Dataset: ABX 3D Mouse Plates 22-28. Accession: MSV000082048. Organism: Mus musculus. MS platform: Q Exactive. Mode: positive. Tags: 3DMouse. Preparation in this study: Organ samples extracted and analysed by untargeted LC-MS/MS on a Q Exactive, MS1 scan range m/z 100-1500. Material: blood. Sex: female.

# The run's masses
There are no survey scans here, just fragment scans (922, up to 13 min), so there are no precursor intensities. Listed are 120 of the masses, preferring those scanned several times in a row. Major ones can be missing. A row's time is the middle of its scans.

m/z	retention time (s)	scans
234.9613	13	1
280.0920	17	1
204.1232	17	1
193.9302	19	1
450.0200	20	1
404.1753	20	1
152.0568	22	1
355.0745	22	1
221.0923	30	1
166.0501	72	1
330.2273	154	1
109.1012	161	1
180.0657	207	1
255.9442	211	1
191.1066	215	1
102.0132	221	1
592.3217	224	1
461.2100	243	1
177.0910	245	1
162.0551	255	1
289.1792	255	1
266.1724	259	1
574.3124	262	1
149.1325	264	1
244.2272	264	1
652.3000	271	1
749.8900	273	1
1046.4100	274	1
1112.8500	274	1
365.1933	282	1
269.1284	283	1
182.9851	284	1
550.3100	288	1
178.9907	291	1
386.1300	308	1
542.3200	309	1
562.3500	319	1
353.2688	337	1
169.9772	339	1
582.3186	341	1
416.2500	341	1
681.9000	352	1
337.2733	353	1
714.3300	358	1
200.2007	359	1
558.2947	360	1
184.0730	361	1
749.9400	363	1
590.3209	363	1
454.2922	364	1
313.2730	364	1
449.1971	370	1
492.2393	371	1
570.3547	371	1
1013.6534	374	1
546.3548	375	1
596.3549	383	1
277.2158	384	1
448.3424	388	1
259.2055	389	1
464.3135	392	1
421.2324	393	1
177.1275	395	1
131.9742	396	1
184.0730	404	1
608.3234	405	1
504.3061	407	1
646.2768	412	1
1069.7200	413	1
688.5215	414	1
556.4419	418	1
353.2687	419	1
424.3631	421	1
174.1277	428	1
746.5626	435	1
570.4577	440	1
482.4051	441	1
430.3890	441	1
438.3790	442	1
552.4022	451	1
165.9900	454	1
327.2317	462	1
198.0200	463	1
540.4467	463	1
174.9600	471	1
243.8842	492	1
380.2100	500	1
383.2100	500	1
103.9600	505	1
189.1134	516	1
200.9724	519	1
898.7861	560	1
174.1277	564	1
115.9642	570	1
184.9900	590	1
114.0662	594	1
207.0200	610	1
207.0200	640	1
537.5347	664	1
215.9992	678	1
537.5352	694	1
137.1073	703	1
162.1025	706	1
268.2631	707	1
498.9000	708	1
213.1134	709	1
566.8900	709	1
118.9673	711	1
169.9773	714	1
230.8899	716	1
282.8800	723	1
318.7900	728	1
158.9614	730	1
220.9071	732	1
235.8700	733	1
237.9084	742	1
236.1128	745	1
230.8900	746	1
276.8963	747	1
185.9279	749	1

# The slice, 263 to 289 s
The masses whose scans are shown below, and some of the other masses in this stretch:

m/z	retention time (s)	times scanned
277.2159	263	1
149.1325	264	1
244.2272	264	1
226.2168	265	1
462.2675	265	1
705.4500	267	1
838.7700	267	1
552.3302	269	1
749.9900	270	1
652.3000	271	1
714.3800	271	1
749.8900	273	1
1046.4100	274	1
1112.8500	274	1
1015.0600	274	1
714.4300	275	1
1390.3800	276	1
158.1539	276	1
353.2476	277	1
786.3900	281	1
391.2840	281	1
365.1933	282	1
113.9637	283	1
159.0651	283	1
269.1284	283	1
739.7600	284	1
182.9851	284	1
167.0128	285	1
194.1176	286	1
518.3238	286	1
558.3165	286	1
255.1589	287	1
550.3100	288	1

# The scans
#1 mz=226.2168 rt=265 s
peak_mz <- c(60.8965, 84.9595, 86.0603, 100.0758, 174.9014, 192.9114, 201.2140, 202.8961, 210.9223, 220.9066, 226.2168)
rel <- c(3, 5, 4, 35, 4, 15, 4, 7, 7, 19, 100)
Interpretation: Composition C14H28NO+; not identified further. A better scan would help confirm this.

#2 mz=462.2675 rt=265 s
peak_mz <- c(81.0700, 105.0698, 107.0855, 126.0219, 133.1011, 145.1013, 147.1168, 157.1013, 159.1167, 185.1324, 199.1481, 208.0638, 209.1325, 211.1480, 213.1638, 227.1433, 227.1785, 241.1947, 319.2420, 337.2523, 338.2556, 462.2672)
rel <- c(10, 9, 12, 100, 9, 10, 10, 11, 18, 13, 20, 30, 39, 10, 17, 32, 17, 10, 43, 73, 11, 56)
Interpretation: Best ion formula, uncertain: C26H40NO4S+. Confidence 0.64.
Fragment ions:
462.2672 precursor
337.2523 C24H33O+
319.2420 C24H31+
241.1947 C18H25+
227.1785 C17H23+
227.1433 C16H19O+
213.1638 C16H21+
211.1480 C16H19+
209.1325 C16H17+
208.0638 C7H14NO4S+
199.1481 C15H19+
185.1324 C14H17+
159.1167 C12H15+
157.1013 C12H13+
147.1168 C11H15+
145.1013 C11H13+
133.1011 C10H13+
126.0219 C2H8NO3S+
107.0855 C8H11+
105.0698 C8H9+
81.0700 C6H9+

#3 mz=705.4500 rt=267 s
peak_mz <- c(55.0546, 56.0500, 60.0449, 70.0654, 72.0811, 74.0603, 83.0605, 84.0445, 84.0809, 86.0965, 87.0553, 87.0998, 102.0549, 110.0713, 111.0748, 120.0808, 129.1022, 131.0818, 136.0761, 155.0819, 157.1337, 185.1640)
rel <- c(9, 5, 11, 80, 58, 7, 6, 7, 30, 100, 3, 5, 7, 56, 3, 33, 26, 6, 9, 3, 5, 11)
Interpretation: Fragments with one fitting formula: 157.1337 C8H17N2O+, 136.0761 C8H10NO+, 131.0818 C5H11N2O2+, 129.1022 C6H13N2O+, 120.0808 C8H10N+, 110.0713 C5H8N3+, 102.0549 C4H8NO2+, 86.0965 C5H12N+, 84.0809 C5H10N+, 84.0445 C4H6NO+, 83.0605 C4H7N2+, 74.0603 C3H8NO+, 72.0811 C4H10N+, 70.0654 C4H8N+, 60.0449 C2H6NO+, 55.0546 C4H7+. Possible markers: 120.0808 (phenylalanine immonium), 110.0713 (histidine immonium), 86.0965 (leucine or isoleucine immonium).

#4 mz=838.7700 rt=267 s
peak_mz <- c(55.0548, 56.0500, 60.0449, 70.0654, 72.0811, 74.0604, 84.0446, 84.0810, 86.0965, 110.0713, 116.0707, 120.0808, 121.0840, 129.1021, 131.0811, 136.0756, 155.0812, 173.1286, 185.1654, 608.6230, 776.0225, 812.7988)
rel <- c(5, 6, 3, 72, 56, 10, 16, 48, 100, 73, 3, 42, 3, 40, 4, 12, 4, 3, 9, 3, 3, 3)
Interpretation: Fragments with one fitting formula: 120.0808 C8H10N+, 110.0713 C5H8N3+, 86.0965 C5H12N+, 84.0810 C5H10N+, 84.0446 C4H6NO+, 74.0604 C3H8NO+, 72.0811 C4H10N+, 70.0654 C4H8N+, 56.0500 C3H6N+, 55.0548 C4H7+. Possible markers: 120.0808 (phenylalanine immonium), 110.0713 (histidine immonium), 86.0965 (leucine or isoleucine immonium).

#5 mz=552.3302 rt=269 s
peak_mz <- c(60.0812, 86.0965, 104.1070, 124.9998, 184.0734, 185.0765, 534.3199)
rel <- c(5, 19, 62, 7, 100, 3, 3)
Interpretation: Tentatively the lipid LPC 18:2;O2 (C26H50NO9P, [M+H]+). Confidence 0.91.
Fragment ions:
184.0734 C5H15NO4P+
124.9998 C2H6O4P+
104.1070 C5H14NO+
86.0965 C5H12N+
60.0812 C3H10N+

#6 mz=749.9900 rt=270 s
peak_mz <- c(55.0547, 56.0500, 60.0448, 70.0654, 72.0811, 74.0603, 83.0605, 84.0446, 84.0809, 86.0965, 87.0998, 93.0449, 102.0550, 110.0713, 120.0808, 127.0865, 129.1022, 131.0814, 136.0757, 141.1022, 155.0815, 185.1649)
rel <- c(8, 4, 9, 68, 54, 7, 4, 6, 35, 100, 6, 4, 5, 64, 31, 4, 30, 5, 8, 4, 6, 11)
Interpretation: Fragments with one fitting formula: 155.0815 C7H11N2O2+, 136.0757 C8H10NO+, 129.1022 C6H13N2O+, 120.0808 C8H10N+, 110.0713 C5H8N3+, 102.0550 C4H8NO2+, 86.0965 C5H12N+, 84.0809 C5H10N+, 84.0446 C4H6NO+, 74.0603 C3H8NO+, 72.0811 C4H10N+, 70.0654 C4H8N+, 60.0448 C2H6NO+, 55.0547 C4H7+. Possible markers: 120.0808 (phenylalanine immonium), 110.0713 (histidine immonium), 86.0965 (leucine or isoleucine immonium).

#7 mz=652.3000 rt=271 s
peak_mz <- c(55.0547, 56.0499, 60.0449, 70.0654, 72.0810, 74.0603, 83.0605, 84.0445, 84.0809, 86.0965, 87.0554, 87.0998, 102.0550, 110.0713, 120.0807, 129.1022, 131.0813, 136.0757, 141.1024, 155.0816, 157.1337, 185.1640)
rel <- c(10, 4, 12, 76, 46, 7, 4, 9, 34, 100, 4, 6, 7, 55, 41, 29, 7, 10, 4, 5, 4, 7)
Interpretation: Fragments with one fitting formula: 155.0816 C7H11N2O2+, 136.0757 C8H10NO+, 131.0813 C5H11N2O2+, 129.1022 C6H13N2O+, 120.0807 C8H10N+, 110.0713 C5H8N3+, 102.0550 C4H8NO2+, 86.0965 C5H12N+, 84.0809 C5H10N+, 84.0445 C4H6NO+, 74.0603 C3H8NO+, 72.0810 C4H10N+, 70.0654 C4H8N+, 60.0449 C2H6NO+, 55.0547 C4H7+. Possible markers: 120.0807 (phenylalanine immonium), 110.0713 (histidine immonium), 86.0965 (leucine or isoleucine immonium).

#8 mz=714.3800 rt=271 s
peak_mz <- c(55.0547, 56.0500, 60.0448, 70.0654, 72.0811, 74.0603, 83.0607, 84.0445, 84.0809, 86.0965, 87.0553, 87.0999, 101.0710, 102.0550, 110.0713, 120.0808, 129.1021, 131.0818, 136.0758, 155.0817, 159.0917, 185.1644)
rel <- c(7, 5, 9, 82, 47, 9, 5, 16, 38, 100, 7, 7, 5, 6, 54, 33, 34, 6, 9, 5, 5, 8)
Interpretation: Fragments with one fitting formula: 159.0917 C10H11N2+, 136.0758 C8H10NO+, 131.0818 C5H11N2O2+, 120.0808 C8H10N+, 110.0713 C5H8N3+, 102.0550 C4H8NO2+, 101.0710 C4H9N2O+, 87.0553 C3H7N2O+, 86.0965 C5H12N+, 84.0809 C5H10N+, 84.0445 C4H6NO+, 74.0603 C3H8NO+, 72.0811 C4H10N+, 70.0654 C4H8N+, 60.0448 C2H6NO+, 56.0500 C3H6N+, 55.0547 C4H7+. Possible markers: 120.0808 (phenylalanine immonium), 110.0713 (histidine immonium), 86.0965 (leucine or isoleucine immonium).

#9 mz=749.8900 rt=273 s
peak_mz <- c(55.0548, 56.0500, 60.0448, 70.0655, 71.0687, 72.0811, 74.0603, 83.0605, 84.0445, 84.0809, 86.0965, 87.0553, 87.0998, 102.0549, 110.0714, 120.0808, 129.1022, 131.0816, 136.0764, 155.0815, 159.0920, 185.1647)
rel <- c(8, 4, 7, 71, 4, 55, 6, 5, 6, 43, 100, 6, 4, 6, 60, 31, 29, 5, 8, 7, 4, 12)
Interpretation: Fragments with one fitting formula: 155.0815 C7H11N2O2+, 136.0764 C8H10NO+, 131.0816 C5H11N2O2+, 129.1022 C6H13N2O+, 120.0808 C8H10N+, 110.0714 C5H8N3+, 102.0549 C4H8NO2+, 87.0553 C3H7N2O+, 86.0965 C5H12N+, 84.0809 C5H10N+, 84.0445 C4H6NO+, 74.0603 C3H8NO+, 72.0811 C4H10N+, 70.0655 C4H8N+, 60.0448 C2H6NO+, 55.0548 C4H7+. Possible markers: 120.0808 (phenylalanine immonium), 110.0714 (histidine immonium), 86.0965 (leucine or isoleucine immonium).

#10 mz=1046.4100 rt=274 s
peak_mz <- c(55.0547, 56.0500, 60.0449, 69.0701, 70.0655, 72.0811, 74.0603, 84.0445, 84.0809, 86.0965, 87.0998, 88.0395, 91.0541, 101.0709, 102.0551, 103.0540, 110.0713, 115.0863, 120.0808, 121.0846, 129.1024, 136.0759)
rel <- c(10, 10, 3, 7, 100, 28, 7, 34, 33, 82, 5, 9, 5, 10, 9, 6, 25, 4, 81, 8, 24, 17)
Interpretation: Fragments with one fitting formula: 136.0759 C8H10NO+, 129.1024 C6H13N2O+, 120.0808 C8H10N+, 110.0713 C5H8N3+, 103.0540 C8H7+, 102.0551 C4H8NO2+, 101.0709 C4H9N2O+, 88.0395 C3H6NO2+, 86.0965 C5H12N+, 84.0809 C5H10N+, 84.0445 C4H6NO+, 74.0603 C3H8NO+, 72.0811 C4H10N+, 70.0655 C4H8N+, 69.0701 C5H9+, 56.0500 C3H6N+, 55.0547 C4H7+. Possible markers: 136.0759 (tyrosine immonium), 120.0808 (phenylalanine immonium), 110.0713 (histidine immonium).

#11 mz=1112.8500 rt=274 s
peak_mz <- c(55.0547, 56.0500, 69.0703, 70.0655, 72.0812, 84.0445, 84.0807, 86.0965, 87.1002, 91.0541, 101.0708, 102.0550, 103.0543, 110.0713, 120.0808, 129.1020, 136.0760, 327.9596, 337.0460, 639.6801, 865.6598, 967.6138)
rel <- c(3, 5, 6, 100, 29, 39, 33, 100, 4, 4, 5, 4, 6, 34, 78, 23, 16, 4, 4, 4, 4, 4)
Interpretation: Fragments with one fitting formula: 136.0760 C8H10NO+, 120.0808 C8H10N+, 110.0713 C5H8N3+, 103.0543 C8H7+, 101.0708 C4H9N2O+, 86.0965 C5H12N+, 84.0807 C5H10N+, 84.0445 C4H6NO+, 72.0812 C4H10N+, 70.0655 C4H8N+, 69.0703 C5H9+, 56.0500 C3H6N+. Possible markers: 136.0760 (tyrosine immonium), 120.0808 (phenylalanine immonium), 110.0713 (histidine immonium).

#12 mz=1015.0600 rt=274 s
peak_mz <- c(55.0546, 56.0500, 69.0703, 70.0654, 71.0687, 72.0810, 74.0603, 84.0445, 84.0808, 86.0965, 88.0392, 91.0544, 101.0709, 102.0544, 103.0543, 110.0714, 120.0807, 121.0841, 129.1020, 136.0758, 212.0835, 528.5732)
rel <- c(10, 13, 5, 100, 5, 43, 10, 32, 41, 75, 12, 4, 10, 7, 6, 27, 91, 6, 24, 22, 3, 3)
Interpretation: Fragments with one fitting formula: 136.0758 C8H10NO+, 120.0807 C8H10N+, 110.0714 C5H8N3+, 103.0543 C8H7+, 102.0544 C4H8NO2+, 101.0709 C4H9N2O+, 88.0392 C3H6NO2+, 86.0965 C5H12N+, 84.0808 C5H10N+, 84.0445 C4H6NO+, 74.0603 C3H8NO+, 72.0810 C4H10N+, 70.0654 C4H8N+, 56.0500 C3H6N+, 55.0546 C4H7+. Possible markers: 136.0758 (tyrosine immonium), 120.0807 (phenylalanine immonium), 110.0714 (histidine immonium).

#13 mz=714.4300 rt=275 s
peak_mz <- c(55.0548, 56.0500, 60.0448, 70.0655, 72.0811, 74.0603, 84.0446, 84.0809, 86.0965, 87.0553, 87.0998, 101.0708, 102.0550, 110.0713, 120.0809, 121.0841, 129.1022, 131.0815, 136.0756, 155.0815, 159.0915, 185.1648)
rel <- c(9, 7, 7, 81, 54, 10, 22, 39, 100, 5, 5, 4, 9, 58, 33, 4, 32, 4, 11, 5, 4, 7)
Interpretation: Fragments with one fitting formula: 155.0815 C7H11N2O2+, 129.1022 C6H13N2O+, 120.0809 C8H10N+, 110.0713 C5H8N3+, 102.0550 C4H8NO2+, 87.0553 C3H7N2O+, 86.0965 C5H12N+, 84.0809 C5H10N+, 84.0446 C4H6NO+, 74.0603 C3H8NO+, 72.0811 C4H10N+, 70.0655 C4H8N+, 60.0448 C2H6NO+, 56.0500 C3H6N+, 55.0548 C4H7+. Possible markers: 120.0809 (phenylalanine immonium), 110.0713 (histidine immonium), 86.0965 (leucine or isoleucine immonium).

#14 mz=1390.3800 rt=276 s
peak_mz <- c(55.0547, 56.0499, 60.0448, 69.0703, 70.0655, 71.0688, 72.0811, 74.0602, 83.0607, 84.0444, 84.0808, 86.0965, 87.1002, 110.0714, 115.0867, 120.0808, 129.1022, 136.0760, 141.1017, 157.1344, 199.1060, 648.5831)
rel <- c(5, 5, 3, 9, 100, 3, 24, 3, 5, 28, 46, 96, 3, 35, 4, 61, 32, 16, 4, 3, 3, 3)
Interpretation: Fragments with one fitting formula: 136.0760 C8H10NO+, 129.1022 C6H13N2O+, 120.0808 C8H10N+, 110.0714 C5H8N3+, 86.0965 C5H12N+, 84.0808 C5H10N+, 84.0444 C4H6NO+, 72.0811 C4H10N+, 70.0655 C4H8N+, 69.0703 C5H9+, 56.0499 C3H6N+, 55.0547 C4H7+. Possible markers: 136.0760 (tyrosine immonium), 120.0808 (phenylalanine immonium), 110.0714 (histidine immonium).

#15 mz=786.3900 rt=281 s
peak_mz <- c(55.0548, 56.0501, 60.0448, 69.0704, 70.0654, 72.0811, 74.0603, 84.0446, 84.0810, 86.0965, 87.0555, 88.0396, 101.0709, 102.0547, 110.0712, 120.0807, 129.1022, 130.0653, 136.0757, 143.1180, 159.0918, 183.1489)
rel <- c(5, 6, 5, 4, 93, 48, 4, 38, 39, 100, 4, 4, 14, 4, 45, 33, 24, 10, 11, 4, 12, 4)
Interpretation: Fragments with one fitting formula: 159.0918 C10H11N2+, 136.0757 C8H10NO+, 130.0653 C9H8N+, 129.1022 C6H13N2O+, 120.0807 C8H10N+, 110.0712 C5H8N3+, 101.0709 C4H9N2O+, 86.0965 C5H12N+, 84.0810 C5H10N+, 84.0446 C4H6NO+, 72.0811 C4H10N+, 70.0654 C4H8N+, 60.0448 C2H6NO+, 56.0501 C3H6N+. Possible markers: 120.0807 (phenylalanine immonium), 110.0712 (histidine immonium), 86.0965 (leucine or isoleucine immonium).

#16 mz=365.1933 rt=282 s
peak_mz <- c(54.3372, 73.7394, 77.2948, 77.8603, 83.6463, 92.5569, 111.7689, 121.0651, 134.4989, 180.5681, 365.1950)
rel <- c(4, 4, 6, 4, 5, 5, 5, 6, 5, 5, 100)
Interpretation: Best ion formula, uncertain: C18H30NaO6+. This ion alone may not settle the call.

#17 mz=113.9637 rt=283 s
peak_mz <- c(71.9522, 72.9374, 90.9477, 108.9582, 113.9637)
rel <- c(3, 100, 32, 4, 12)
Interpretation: Likely inorganic or metal-containing ion. Confidence 0.80.

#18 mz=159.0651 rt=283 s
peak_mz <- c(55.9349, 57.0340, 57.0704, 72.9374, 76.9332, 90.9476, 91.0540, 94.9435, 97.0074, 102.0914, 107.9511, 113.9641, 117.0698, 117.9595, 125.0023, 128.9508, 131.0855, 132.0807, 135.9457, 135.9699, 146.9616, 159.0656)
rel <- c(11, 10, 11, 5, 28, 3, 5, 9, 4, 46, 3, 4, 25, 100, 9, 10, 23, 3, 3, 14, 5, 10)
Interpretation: Best ion formula, uncertain: C7H11O4+. A better scan would help confirm this.

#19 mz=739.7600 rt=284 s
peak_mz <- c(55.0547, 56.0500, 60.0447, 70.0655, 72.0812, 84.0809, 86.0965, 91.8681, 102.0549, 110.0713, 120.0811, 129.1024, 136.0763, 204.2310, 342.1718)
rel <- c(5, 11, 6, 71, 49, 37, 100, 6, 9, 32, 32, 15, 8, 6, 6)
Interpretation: Fragments with one fitting formula: 136.0763 C8H10NO+, 129.1024 C6H13N2O+, 120.0811 C8H10N+, 110.0713 C5H8N3+, 102.0549 C4H8NO2+, 86.0965 C5H12N+, 84.0809 C5H10N+, 72.0812 C4H10N+, 70.0655 C4H8N+, 60.0447 C2H6NO+, 56.0500 C3H6N+, 55.0547 C4H7+. Possible markers: 120.0811 (phenylalanine immonium), 110.0713 (histidine immonium), 86.0965 (leucine or isoleucine immonium).

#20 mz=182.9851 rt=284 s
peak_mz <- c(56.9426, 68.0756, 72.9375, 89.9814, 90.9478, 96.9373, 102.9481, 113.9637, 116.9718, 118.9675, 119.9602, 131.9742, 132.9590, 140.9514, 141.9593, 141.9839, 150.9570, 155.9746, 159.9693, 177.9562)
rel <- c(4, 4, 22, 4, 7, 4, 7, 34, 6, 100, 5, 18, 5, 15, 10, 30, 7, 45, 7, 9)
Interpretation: Likely inorganic or metal-containing ion. Confidence 0.80.

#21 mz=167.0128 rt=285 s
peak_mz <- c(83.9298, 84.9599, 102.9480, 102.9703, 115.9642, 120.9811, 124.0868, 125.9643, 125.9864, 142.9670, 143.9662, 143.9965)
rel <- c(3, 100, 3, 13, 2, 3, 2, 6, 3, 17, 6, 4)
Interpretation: Likely inorganic or metal-containing ion. Confidence 0.80.

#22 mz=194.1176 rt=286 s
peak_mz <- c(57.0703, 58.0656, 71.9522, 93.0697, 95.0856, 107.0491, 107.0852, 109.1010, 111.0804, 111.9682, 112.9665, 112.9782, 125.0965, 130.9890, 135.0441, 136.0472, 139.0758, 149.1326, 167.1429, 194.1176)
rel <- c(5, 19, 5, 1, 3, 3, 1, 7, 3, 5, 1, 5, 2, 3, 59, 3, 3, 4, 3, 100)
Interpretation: Ion C11H16NO2+, likely [M]+ of C11H16NO2; structure open. Confidence 0.81.
Possible structures for C11H16NO2 [M]+ (probability):
(4-carboxyphenyl)methyl-trimethylazanium, C[N+](C)(C)Cc1ccc(C(=O)O)cc1, p=0.46
something else, p=0.54
Fragment ions:
194.1176 precursor
139.0758 C8H11O2+
135.0441 C8H7O2+
111.0804 C7H11O+
109.1010 C8H13+
107.0491 C7H7O+
95.0856 C7H11+
58.0656 C3H8N+
57.0703 C4H9+

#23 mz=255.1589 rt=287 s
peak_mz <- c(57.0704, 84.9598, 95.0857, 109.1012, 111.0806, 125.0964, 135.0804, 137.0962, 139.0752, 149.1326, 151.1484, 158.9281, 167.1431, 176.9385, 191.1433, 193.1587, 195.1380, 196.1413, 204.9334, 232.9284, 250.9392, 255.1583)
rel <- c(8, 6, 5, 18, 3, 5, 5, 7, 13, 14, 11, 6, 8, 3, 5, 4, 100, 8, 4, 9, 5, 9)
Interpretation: Ion C14H23O4+, likely [M+H]+ of C14H22O4; structure open. Confidence 0.89.
Fragment ions:
255.1583 precursor
195.1380 C12H19O2+
193.1587 C13H21O+
191.1433 C13H19O+
167.1431 C11H19O+
151.1484 C11H19+
149.1326 C11H17+
139.0752 C8H11O2+
137.0962 C9H13O+
135.0804 C9H11O+
125.0964 C8H13O+
109.1012 C8H13+
95.0857 C7H11+
57.0704 C4H9+

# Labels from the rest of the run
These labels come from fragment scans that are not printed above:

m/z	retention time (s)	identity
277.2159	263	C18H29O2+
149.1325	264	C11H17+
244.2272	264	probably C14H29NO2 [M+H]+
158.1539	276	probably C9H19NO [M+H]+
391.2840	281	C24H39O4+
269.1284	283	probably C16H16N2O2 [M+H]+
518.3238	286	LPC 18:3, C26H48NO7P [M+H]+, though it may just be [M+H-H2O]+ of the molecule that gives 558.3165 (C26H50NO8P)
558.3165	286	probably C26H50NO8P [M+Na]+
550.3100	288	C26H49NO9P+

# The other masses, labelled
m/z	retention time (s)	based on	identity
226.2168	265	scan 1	probably C14H28NO+
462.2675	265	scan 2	tentatively C26H40NO4S+
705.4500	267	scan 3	unknown
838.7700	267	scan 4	unknown
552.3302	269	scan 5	tentatively LPC 18:2;O2, C26H50NO9P [M+H]+
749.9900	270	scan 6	unknown
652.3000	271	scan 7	unknown
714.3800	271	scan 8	unknown
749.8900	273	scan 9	unknown
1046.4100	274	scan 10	unknown
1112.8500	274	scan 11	unknown
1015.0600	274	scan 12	unknown
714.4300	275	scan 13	unknown
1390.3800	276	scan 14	unknown
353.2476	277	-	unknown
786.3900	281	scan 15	unknown
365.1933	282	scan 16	tentatively C18H30NaO6+
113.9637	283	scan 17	probably an inorganic or metal-containing ion
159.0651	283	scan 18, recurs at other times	tentatively C7H11O4+ (perhaps background, or a peak's tail)
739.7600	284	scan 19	unknown
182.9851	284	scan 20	probably an inorganic or metal-containing ion
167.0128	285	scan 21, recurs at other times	probably an inorganic or metal-containing ion (perhaps background, or a peak's tail)
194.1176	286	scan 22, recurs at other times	probably C11H16NO2 [M]+ (perhaps background, or a peak's tail)
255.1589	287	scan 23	probably C14H22O4 [M+H]+